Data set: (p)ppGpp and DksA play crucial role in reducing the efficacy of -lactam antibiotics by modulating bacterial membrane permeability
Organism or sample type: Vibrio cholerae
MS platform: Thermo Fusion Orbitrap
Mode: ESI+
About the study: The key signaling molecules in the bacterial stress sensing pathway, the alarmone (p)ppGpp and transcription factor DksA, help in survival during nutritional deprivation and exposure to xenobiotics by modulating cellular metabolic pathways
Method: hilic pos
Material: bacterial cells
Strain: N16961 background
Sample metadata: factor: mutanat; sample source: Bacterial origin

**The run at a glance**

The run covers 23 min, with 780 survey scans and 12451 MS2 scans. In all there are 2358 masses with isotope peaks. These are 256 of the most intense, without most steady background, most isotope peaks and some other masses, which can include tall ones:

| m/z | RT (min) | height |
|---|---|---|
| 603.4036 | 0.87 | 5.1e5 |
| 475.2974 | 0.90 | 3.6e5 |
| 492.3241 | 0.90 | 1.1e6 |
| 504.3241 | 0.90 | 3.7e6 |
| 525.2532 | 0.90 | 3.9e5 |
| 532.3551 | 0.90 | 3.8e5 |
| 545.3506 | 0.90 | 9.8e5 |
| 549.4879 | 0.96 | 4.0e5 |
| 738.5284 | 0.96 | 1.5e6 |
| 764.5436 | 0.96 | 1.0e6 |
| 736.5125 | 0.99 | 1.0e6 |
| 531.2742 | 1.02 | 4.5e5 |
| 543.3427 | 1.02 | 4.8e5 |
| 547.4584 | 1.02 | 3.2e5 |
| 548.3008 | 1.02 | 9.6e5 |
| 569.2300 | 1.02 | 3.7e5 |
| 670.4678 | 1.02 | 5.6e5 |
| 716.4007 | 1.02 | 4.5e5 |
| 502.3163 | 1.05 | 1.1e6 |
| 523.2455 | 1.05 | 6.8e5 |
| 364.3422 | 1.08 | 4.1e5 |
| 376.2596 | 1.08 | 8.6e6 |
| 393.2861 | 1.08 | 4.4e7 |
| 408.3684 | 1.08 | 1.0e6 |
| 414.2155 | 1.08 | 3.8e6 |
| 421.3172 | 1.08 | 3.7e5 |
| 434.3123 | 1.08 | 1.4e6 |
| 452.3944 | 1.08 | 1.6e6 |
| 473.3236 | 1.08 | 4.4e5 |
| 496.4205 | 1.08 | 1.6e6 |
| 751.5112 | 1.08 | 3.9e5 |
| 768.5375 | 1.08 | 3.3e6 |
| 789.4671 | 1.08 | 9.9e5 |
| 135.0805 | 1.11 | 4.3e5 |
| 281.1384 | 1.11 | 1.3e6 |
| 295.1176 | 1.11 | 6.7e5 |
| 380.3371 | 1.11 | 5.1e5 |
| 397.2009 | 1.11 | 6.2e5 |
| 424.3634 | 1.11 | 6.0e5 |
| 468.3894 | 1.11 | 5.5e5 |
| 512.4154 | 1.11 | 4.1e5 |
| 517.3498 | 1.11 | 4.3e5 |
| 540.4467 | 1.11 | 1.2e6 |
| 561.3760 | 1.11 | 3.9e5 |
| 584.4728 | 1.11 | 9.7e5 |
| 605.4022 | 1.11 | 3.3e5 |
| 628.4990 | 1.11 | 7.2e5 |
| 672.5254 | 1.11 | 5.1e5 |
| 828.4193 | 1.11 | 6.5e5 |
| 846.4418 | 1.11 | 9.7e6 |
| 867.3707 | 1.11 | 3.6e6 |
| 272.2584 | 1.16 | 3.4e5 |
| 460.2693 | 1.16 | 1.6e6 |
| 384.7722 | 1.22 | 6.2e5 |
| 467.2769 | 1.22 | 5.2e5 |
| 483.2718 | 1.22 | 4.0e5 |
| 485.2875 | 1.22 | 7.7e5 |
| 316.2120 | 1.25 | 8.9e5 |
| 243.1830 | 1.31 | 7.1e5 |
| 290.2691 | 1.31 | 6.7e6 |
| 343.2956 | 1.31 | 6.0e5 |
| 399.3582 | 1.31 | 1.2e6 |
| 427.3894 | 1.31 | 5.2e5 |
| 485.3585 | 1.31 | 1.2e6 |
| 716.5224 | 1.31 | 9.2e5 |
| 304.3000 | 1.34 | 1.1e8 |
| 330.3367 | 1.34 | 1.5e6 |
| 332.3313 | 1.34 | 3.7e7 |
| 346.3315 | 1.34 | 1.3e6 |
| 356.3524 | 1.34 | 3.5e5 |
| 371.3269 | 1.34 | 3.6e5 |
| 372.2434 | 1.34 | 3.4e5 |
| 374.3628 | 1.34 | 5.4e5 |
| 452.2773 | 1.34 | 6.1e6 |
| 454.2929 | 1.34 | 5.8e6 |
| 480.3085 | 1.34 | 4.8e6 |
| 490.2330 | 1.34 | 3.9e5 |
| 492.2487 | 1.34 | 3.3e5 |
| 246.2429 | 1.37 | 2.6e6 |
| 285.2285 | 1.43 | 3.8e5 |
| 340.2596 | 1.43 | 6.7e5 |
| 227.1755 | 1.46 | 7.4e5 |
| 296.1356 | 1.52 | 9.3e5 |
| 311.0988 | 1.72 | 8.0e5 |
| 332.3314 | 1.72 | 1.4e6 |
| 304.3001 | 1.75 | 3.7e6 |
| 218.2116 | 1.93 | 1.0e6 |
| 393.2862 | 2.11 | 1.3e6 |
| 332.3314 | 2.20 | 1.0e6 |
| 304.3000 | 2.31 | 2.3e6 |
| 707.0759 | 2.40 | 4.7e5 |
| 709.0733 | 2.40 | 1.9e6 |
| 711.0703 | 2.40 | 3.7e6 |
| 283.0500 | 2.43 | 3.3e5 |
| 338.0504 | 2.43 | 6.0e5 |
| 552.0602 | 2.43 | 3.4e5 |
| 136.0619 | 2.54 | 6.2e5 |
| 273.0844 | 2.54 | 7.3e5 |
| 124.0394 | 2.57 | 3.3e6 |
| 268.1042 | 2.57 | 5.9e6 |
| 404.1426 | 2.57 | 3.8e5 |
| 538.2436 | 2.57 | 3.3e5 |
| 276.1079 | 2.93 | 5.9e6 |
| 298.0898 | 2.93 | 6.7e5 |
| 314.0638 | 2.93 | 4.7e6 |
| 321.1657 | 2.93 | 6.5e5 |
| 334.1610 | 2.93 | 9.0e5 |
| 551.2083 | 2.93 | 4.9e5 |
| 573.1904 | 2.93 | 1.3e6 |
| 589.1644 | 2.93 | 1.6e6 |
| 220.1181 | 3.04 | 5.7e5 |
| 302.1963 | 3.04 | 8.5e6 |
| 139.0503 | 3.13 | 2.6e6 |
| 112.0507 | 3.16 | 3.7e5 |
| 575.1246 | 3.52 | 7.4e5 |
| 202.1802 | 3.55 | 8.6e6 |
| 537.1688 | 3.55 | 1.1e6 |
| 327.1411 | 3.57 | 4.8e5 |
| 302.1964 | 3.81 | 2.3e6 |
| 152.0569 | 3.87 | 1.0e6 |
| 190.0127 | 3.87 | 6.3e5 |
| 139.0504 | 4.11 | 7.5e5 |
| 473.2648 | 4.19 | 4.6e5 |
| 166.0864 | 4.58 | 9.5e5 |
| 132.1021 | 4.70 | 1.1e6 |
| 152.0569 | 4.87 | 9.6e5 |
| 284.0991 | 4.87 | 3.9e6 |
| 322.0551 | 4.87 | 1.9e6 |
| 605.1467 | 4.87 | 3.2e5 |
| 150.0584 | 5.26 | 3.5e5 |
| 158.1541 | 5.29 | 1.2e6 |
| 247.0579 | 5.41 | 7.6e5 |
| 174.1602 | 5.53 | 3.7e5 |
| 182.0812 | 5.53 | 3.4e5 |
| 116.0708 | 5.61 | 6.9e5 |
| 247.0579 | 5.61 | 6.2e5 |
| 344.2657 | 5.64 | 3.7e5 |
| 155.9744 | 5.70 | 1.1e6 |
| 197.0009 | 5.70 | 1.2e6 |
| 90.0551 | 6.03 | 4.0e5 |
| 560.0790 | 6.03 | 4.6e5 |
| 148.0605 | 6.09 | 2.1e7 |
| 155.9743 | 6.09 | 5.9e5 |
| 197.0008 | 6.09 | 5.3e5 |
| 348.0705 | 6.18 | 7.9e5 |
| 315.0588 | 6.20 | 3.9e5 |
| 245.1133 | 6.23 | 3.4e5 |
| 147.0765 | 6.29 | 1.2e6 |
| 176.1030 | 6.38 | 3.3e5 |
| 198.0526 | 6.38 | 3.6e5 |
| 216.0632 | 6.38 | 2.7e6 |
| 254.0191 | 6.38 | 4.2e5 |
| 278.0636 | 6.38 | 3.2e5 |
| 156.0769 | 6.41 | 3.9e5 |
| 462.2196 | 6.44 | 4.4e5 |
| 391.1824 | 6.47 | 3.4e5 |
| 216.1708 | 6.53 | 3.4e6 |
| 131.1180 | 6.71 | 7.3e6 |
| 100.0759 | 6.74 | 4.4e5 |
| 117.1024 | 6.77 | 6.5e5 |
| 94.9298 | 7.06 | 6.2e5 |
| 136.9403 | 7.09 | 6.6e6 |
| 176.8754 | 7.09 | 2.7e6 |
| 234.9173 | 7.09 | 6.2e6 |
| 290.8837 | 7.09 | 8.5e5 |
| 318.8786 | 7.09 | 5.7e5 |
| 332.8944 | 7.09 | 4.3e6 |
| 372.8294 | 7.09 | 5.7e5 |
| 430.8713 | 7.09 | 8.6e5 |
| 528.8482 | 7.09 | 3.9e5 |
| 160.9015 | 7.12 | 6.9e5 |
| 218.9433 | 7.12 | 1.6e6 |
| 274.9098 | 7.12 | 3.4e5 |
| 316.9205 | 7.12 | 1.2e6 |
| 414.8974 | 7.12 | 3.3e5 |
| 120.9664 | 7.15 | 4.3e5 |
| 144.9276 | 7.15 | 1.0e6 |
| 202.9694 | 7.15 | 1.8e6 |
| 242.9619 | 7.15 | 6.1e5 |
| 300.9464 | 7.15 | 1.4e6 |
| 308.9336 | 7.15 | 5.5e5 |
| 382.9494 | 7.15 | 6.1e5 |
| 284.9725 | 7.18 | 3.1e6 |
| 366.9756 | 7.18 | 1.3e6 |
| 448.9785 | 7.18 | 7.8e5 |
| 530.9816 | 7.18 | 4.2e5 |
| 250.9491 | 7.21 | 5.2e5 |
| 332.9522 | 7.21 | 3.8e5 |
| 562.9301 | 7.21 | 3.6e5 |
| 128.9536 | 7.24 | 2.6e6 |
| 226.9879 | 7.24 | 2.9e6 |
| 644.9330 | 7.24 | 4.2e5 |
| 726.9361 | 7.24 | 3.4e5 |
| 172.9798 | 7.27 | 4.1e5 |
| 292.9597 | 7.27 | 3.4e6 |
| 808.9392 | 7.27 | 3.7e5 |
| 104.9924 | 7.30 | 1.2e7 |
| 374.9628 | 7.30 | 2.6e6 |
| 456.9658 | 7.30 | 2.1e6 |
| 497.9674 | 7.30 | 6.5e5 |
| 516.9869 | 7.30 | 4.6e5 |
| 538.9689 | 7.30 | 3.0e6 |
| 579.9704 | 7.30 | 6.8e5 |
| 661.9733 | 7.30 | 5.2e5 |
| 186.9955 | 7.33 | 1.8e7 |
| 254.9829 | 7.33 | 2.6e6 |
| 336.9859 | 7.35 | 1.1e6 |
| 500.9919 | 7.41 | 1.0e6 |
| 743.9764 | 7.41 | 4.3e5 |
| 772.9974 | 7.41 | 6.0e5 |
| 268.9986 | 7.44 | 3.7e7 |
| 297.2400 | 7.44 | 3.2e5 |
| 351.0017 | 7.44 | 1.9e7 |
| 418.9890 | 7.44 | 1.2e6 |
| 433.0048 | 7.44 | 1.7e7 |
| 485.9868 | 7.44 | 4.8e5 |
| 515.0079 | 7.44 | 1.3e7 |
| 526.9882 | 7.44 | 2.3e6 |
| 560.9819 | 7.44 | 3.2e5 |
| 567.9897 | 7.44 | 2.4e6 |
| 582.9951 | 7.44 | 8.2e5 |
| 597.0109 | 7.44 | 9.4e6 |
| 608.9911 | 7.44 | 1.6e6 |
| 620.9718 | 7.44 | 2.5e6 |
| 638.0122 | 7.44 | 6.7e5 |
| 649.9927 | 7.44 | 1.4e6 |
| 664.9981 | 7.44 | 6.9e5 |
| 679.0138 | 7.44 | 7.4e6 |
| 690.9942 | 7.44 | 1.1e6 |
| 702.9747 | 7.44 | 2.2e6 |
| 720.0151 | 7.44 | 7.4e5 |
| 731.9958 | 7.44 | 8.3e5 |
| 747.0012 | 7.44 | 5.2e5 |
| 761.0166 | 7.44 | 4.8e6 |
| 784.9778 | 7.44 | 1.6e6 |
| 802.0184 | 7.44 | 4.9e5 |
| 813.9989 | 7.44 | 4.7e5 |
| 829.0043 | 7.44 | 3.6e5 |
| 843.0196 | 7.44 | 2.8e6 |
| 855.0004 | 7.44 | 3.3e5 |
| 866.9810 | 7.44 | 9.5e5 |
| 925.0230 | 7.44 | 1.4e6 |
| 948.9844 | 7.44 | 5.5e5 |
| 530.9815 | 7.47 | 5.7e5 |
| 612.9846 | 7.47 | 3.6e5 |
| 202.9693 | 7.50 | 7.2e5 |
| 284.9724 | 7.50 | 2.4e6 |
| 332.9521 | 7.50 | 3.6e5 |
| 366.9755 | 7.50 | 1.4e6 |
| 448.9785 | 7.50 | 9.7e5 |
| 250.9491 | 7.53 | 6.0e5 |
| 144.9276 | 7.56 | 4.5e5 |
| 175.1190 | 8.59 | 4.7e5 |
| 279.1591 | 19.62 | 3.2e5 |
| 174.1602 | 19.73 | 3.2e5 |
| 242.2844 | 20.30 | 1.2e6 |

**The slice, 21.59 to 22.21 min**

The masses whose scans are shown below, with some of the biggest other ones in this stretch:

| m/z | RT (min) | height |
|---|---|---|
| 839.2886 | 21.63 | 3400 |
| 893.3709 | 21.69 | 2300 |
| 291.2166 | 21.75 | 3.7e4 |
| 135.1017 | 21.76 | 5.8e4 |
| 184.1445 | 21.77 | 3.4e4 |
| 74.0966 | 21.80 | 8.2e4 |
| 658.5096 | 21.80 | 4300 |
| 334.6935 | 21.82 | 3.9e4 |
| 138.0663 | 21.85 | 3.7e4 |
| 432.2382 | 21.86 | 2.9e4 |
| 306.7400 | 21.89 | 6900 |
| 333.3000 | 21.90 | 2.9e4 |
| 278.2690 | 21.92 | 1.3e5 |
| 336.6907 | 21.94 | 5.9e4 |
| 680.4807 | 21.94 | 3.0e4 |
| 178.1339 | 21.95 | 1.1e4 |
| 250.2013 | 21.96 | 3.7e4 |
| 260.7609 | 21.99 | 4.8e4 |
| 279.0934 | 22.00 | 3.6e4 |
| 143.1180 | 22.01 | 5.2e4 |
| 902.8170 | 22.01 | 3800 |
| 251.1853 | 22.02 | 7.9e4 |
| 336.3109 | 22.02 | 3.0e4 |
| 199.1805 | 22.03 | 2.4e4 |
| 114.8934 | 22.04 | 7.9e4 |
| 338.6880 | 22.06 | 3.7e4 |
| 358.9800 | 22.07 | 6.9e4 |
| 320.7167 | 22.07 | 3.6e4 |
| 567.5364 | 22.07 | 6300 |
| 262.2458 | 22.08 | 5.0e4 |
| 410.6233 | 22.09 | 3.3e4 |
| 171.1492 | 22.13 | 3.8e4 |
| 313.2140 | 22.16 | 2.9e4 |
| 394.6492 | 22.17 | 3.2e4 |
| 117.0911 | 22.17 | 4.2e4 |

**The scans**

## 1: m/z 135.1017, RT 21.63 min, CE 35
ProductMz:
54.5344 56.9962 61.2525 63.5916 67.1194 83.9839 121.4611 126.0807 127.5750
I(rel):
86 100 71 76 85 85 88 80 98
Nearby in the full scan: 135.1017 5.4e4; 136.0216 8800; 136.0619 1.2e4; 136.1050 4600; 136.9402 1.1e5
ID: Ion formula probably C6H15O3+. Some main peaks are unassigned, so the spectrum may be mixed.

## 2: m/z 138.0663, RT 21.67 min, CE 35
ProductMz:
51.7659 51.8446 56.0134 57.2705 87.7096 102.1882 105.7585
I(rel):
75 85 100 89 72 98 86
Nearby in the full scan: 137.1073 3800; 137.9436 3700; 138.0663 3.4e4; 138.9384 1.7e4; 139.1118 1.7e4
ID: Ion formula C6H8N3O+; adduct and structure open. This scan alone may not settle the call. Some main peaks are unassigned, so the spectrum may be mixed.

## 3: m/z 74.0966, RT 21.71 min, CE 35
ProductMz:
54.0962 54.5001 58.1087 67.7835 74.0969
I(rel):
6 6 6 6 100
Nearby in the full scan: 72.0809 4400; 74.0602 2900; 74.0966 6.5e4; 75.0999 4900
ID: Ion formula probably C4H12N+. This scan alone may not settle the call.

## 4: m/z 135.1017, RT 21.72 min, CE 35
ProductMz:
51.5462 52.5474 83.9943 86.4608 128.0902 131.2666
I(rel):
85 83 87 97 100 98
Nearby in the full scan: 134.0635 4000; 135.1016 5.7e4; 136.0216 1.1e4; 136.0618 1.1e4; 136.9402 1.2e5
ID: Ion formula C6H15O3+; adduct and structure open. Another ion of the same compound would help confirm this. Some main peaks are unassigned, so the spectrum may be mixed.

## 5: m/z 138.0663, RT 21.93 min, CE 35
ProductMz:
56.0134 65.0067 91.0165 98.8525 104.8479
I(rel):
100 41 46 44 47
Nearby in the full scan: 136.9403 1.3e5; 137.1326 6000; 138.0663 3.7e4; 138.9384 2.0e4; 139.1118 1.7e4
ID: Likely formula C6H7N3O ([M+H]+, ion C6H8N3O+). Estimated probability 0.75.
Structure candidates for C6H7N3O [M+H]+, most likely first:
- isoniazid, NNC(=O)c1ccncc1 0.11
- something else 0.89
Annotated peaks:
- m/z 91.0165 C4HN3+•
- m/z 56.0134 C2H2NO+

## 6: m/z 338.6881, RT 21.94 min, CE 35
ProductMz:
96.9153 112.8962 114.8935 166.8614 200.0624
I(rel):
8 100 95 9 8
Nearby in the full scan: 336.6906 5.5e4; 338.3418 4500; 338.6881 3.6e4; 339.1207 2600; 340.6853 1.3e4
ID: Likely inorganic or metal-containing ion. Estimated probability 0.65.

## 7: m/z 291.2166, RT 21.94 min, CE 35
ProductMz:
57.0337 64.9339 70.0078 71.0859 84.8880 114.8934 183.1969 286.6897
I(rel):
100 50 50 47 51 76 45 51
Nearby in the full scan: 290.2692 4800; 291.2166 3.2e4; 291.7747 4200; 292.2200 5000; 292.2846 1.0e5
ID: A weak lead: MG 12:0;O, C15H30O5, [M+H]+. Some main peaks are unassigned, so the spectrum may be mixed.

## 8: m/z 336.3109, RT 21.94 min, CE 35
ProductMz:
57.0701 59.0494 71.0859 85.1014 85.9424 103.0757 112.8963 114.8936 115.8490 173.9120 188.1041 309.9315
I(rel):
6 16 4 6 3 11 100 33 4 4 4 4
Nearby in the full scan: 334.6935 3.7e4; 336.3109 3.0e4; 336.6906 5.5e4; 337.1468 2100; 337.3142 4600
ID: Ion formula probably C18H42NO4+. Some main peaks are unassigned, so the spectrum may be mixed. The spectrum may be mixed.

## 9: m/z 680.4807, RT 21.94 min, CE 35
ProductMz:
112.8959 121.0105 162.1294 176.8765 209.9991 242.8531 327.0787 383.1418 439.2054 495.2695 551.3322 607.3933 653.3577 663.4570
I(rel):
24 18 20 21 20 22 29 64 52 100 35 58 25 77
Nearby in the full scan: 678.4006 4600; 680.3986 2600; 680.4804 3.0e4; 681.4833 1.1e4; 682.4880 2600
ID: Ion formula probably C42H67NO4P+. Estimated probability 0.87.
Annotated peaks:
- m/z 663.4570 C42H64O4P+
- m/z 607.3933 C38H56O4P+
- m/z 551.3322 C34H48O4P+
- m/z 495.2695 C30H40O4P+
- m/z 439.2054 C26H32O4P+
- m/z 383.1418 C22H24O4P+
- m/z 327.0787 C18H16O4P+
- m/z 162.1294 C11H16N+

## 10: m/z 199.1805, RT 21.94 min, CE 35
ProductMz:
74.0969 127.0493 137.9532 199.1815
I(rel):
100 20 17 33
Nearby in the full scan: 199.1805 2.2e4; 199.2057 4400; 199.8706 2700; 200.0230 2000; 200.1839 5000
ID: Likely formula C11H22N2O ([M+H]+, ion C11H23N2O+). Estimated probability 0.74.
Structure candidates for C11H22N2O [M+H]+, most likely first:
- 1-butyl-3-cyclohexylurea, CCCCNC(=O)NC1CCCCC1 0.25
- something else 0.75
Annotated peaks:
- m/z 199.1815 C11H23N2O+ precursor
- m/z 74.0969 C4H12N+

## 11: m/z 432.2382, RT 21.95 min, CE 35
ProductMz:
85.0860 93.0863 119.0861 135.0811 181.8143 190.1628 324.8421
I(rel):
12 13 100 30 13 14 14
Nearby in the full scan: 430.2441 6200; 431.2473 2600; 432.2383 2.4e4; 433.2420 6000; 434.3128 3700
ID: Ion formula probably C24H34NO6+. Estimated probability 0.73.
Annotated peaks:
- m/z 135.0811 C9H11O+
- m/z 119.0861 C9H11+

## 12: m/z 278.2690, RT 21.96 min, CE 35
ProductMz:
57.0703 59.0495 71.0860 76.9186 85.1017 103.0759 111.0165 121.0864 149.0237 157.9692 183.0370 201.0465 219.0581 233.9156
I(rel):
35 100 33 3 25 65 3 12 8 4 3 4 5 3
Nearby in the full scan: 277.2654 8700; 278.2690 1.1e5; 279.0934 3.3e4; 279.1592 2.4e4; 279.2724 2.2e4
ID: Tentatively 1-[2-(2-methoxyethoxy)ethoxy]decane, CCCCCCCCCCOCCOCCOC or a related isomer (C15H32O3, [M+NH4]+). Estimated probability 0.52. Likely class: Organooxygen compounds.
Annotated peaks:
- m/z 121.0864 C5H13O3+
- m/z 103.0759 C5H11O2+
- m/z 85.1017 C6H13+
- m/z 71.0860 C5H11+
- m/z 59.0495 C3H7O+
- m/z 57.0703 C4H9+

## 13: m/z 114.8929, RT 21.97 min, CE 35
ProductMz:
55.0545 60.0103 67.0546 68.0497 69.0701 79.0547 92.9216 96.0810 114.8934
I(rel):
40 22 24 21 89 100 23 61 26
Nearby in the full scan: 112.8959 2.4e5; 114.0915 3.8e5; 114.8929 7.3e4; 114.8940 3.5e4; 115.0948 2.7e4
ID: No formula scored well. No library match.

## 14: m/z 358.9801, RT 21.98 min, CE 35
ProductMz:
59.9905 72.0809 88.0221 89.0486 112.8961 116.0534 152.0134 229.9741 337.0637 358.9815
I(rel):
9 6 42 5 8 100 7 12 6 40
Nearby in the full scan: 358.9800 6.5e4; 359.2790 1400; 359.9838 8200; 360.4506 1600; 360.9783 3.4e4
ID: Reads as aluminium adduct ion (AlC15H8O7S+). Estimated probability 0.62.

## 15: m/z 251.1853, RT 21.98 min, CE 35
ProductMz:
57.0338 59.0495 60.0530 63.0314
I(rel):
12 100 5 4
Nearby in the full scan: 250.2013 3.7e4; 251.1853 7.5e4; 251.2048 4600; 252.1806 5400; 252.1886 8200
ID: [M+H]+ of C12H26O5; best candidate, uncertain: Tetrapropylene glycol, CC(O)COC(C)COC(C)COC(C)CO. Estimated probability 0.56. Likely class: Organooxygen compounds.
Structure candidates for C12H26O5 [M+H]+, most likely first:
- Tetrapropylene glycol, CC(O)COC(C)COC(C)COC(C)CO 0.56
- CC(O)COC(C)COCC(C)OCC(C)O 0.08
- CCC(O)OC(C)COCC(C)OC(O)CC 0.06
- something else 0.30
Annotated peaks:
- m/z 59.0495 C3H7O+
- m/z 57.0338 C3H5O+

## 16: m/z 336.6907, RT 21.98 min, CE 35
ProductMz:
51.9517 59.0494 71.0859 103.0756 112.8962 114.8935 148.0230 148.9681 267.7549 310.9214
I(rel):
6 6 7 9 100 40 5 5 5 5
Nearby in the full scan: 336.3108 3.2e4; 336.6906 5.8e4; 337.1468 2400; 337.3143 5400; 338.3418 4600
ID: Likely inorganic or metal-containing ion. Estimated probability 0.80.

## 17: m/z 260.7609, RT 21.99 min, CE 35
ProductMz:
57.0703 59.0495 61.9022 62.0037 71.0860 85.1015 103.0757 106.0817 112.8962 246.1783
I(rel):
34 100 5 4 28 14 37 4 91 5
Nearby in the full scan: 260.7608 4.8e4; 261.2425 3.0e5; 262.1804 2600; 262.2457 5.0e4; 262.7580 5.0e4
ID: No formula scored well. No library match. The spectrum may be mixed.

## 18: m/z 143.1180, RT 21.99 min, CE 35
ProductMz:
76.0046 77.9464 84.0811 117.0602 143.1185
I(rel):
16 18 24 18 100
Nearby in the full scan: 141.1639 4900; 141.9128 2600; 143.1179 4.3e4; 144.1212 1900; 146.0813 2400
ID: Likely formula C7H14N2O ([M+H]+, ion C7H15N2O+).

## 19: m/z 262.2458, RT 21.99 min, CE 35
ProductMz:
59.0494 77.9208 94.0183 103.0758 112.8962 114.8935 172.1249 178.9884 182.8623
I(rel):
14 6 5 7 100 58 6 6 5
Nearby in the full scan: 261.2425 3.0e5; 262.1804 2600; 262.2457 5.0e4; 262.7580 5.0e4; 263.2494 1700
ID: Ion formula C15H33O3+; adduct and structure open. The selected precursor is its M+1 isotope peak. The spectrum may be mixed.

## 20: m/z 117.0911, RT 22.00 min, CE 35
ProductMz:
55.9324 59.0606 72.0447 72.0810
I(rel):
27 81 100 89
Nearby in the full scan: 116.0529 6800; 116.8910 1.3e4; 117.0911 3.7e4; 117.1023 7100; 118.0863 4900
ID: Likely formula C6H12O2 ([M+H]+, ion C6H13O2+). Some main peaks are unassigned, so the spectrum may be mixed.

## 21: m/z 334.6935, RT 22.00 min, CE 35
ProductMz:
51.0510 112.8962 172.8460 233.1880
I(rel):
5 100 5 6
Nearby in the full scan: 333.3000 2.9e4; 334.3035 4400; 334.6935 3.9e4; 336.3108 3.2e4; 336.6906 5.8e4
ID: Likely inorganic or metal-containing ion. Estimated probability 0.65.

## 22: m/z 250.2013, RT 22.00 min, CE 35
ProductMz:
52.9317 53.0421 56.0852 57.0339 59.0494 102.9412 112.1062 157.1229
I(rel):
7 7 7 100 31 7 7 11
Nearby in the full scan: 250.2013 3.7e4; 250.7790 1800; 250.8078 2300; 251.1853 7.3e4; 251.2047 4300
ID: Ion formula probably C12H28NO4+. Estimated probability 0.67.
Structure candidates for C12H24O4 [M+NH4]+, most likely first:
- C=CCOCC(C)OCC(C)OCC(C)O 0.31
- 2-[2-(2-prop-2-enoxypropoxy)propoxy]propan-1-ol, C=CCOC(C)COC(C)COC(C)CO 0.05
- something else 0.64
Annotated peaks:
- m/z 157.1229 C9H17O2+
- m/z 59.0494 C3H7O+
- m/z 57.0339 C3H5O+

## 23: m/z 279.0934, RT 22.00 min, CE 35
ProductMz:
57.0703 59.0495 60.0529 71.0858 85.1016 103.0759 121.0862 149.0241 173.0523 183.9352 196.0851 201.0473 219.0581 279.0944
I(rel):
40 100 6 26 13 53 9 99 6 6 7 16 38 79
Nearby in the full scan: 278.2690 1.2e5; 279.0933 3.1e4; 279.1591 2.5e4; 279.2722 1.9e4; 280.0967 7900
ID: Ion formula probably C18H16OP+. The spectrum may be mixed.

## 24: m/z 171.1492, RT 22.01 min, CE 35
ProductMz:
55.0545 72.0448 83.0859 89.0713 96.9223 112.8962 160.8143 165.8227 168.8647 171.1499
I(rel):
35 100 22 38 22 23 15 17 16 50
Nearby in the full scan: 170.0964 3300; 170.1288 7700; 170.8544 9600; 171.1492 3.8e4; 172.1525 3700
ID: [M+H]+ of C9H18N2O; best candidate, uncertain: 3-Cyclohexyl-1,1-dimethylurea, CN(C)C(=O)NC1CCCCC1. Estimated probability 0.58.
Structure candidates for C9H18N2O [M+H]+, most likely first:
- 3-Cyclohexyl-1,1-dimethylurea, CN(C)C(=O)NC1CCCCC1 0.58
- N,N,4,4,6-pentamethyl-5,6-dihydro-1,3-oxazin-2-amine, CC1CC(C)(C)N=C(N(C)C)O1 0.05
- something else 0.37
Annotated peaks:
- m/z 171.1499 C9H19N2O+ precursor
- m/z 89.0713 C3H9N2O+
- m/z 83.0859 C6H11+
- m/z 72.0448 C3H6NO+
- m/z 55.0545 C4H7+

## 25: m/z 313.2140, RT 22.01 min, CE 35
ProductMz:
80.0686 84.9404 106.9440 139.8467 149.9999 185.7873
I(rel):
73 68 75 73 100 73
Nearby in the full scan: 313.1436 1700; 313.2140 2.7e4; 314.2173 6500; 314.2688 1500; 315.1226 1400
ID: Ion formula C16H34KO3+; adduct and structure open. Another ion of the same compound would help confirm this. Some main peaks are unassigned, so the spectrum may be mixed.

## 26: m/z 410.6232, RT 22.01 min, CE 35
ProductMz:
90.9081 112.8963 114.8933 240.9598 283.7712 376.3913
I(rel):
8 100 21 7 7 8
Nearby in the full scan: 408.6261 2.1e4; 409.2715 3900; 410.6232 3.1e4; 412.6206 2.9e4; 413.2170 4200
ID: Likely inorganic or metal-containing ion. Estimated probability 0.65.

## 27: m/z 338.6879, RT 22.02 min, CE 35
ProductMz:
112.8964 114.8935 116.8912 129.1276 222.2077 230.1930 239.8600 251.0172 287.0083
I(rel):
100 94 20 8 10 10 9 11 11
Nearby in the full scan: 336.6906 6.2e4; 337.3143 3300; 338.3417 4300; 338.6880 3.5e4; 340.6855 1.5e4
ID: Likely inorganic or metal-containing ion. This scan alone may not settle the call. Estimated probability 0.78.

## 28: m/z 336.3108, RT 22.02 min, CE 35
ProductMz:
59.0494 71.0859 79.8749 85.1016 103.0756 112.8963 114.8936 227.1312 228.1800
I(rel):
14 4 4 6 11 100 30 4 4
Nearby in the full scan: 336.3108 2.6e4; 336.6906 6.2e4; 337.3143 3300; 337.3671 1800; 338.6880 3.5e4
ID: Ion formula probably C18H42NO4+. Some main peaks are unassigned, so the spectrum may be mixed. The spectrum may be mixed.

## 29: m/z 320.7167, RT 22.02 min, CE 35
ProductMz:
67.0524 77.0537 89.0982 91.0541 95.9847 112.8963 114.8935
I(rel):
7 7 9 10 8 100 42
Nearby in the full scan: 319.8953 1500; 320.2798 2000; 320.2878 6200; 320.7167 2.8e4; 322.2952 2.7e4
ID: Likely inorganic or metal-containing ion. Estimated probability 0.65.

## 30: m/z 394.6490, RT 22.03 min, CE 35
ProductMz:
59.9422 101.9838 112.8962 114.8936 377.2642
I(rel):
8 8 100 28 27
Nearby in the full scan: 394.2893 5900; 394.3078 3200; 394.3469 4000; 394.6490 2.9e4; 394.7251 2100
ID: Likely inorganic or metal-containing ion. This scan alone may not settle the call. Estimated probability 0.78.

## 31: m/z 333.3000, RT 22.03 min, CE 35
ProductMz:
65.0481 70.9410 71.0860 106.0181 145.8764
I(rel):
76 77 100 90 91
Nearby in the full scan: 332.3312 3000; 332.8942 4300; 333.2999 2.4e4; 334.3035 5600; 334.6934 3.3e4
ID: Ion formula probably C19H41O4+. This scan alone may not settle the call. Some main peaks are unassigned, so the spectrum may be mixed.

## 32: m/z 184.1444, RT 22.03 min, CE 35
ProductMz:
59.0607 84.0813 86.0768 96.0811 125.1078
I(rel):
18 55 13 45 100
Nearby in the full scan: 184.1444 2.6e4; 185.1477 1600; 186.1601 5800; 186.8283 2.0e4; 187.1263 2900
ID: Ion formula probably C9H18N3O+. Estimated probability 0.82.
Annotated peaks:
- m/z 125.1078 C7H13N2+
- m/z 96.0811 C6H10N+
- m/z 84.0813 C5H10N+
- m/z 59.0607 C2H7N2+

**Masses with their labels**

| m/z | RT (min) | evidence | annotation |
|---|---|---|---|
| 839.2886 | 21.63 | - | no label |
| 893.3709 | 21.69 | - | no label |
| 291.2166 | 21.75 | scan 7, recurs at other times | tentatively MG 12:0;O, C15H30O5 [M+H]+ (the spectrum may be mixed) (perhaps background, or a peak's tail) |
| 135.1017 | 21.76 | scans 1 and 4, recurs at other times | tentatively C6H15O3+ (the spectrum may be mixed) (perhaps background, or a peak's tail) |
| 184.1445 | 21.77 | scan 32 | tentatively C9H18N3O+ |
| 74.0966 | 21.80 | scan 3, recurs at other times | tentatively C4H12N+ (perhaps background, or a peak's tail) |
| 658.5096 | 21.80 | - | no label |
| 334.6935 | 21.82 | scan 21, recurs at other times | probably an inorganic or metal-containing ion (perhaps background, or a peak's tail) |
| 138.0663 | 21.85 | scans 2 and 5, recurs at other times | probably C6H7N3O [M+H]+ (perhaps background, or a peak's tail) |
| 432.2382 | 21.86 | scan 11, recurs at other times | tentatively C24H34NO6+ (perhaps background, or a peak's tail) |
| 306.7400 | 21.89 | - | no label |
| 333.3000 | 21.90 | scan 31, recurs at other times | tentatively C19H41O4+ (the spectrum may be mixed) (perhaps background, or a peak's tail) |
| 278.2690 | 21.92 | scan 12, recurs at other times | tentatively 1-[2-(2-methoxyethoxy)ethoxy]decane or an isomer, C15H32O3 [M+NH4]+, usually a lab contaminant (perhaps background, or a peak's tail) |
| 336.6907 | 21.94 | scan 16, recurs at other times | probably an inorganic or metal-containing ion (perhaps background, or a peak's tail) |
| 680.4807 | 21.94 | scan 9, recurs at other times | tentatively C42H67NO4P+ (perhaps background, or a peak's tail) |
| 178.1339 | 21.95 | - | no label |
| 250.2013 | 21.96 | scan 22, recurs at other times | tentatively C12H28NO4+ (perhaps background, or a peak's tail) |
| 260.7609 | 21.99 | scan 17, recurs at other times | no label (perhaps background, or a peak's tail) |
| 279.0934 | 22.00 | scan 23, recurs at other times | tentatively C18H16OP+ (the spectrum may be mixed) (perhaps background, or a peak's tail) |
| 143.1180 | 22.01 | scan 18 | probably C7H14N2O [M+H]+ |
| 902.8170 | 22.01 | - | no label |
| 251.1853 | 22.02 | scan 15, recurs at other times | tentatively Tetrapropylene glycol, C12H26O5 [M+H]+, usually a lab contaminant (perhaps background, or a peak's tail) |
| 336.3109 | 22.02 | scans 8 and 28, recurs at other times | tentatively C18H42NO4+ (the spectrum may be mixed) (perhaps background, or a peak's tail) |
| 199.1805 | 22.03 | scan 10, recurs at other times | probably C11H22N2O [M+H]+ (perhaps background, or a peak's tail) |
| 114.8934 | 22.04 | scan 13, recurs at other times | no label (perhaps background, or a peak's tail) |
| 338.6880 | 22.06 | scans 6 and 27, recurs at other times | probably an inorganic or metal-containing ion (perhaps background, or a peak's tail) |
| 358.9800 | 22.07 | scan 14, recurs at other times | probably an aluminium adduct ion (perhaps background, or a peak's tail) |
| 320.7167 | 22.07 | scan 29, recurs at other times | probably an inorganic or metal-containing ion (perhaps background, or a peak's tail) |
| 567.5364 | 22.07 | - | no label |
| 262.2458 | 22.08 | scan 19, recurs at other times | perhaps an isotope peak of C15H33O3+ (perhaps background, or a peak's tail) |
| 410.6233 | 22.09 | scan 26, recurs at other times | probably an inorganic or metal-containing ion (perhaps background, or a peak's tail) |
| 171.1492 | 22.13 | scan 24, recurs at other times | tentatively 3-Cyclohexyl-1,1-dimethylurea, C9H18N2O [M+H]+ (perhaps background, or a peak's tail) |
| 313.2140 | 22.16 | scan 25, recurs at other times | probably C16H34KO3+ (the spectrum may be mixed) (perhaps background, or a peak's tail) |
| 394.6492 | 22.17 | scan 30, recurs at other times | probably an inorganic or metal-containing ion (perhaps background, or a peak's tail) |
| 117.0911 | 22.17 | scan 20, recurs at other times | probably C6H12O2 [M+H]+ (the spectrum may be mixed) (perhaps background, or a peak's tail) |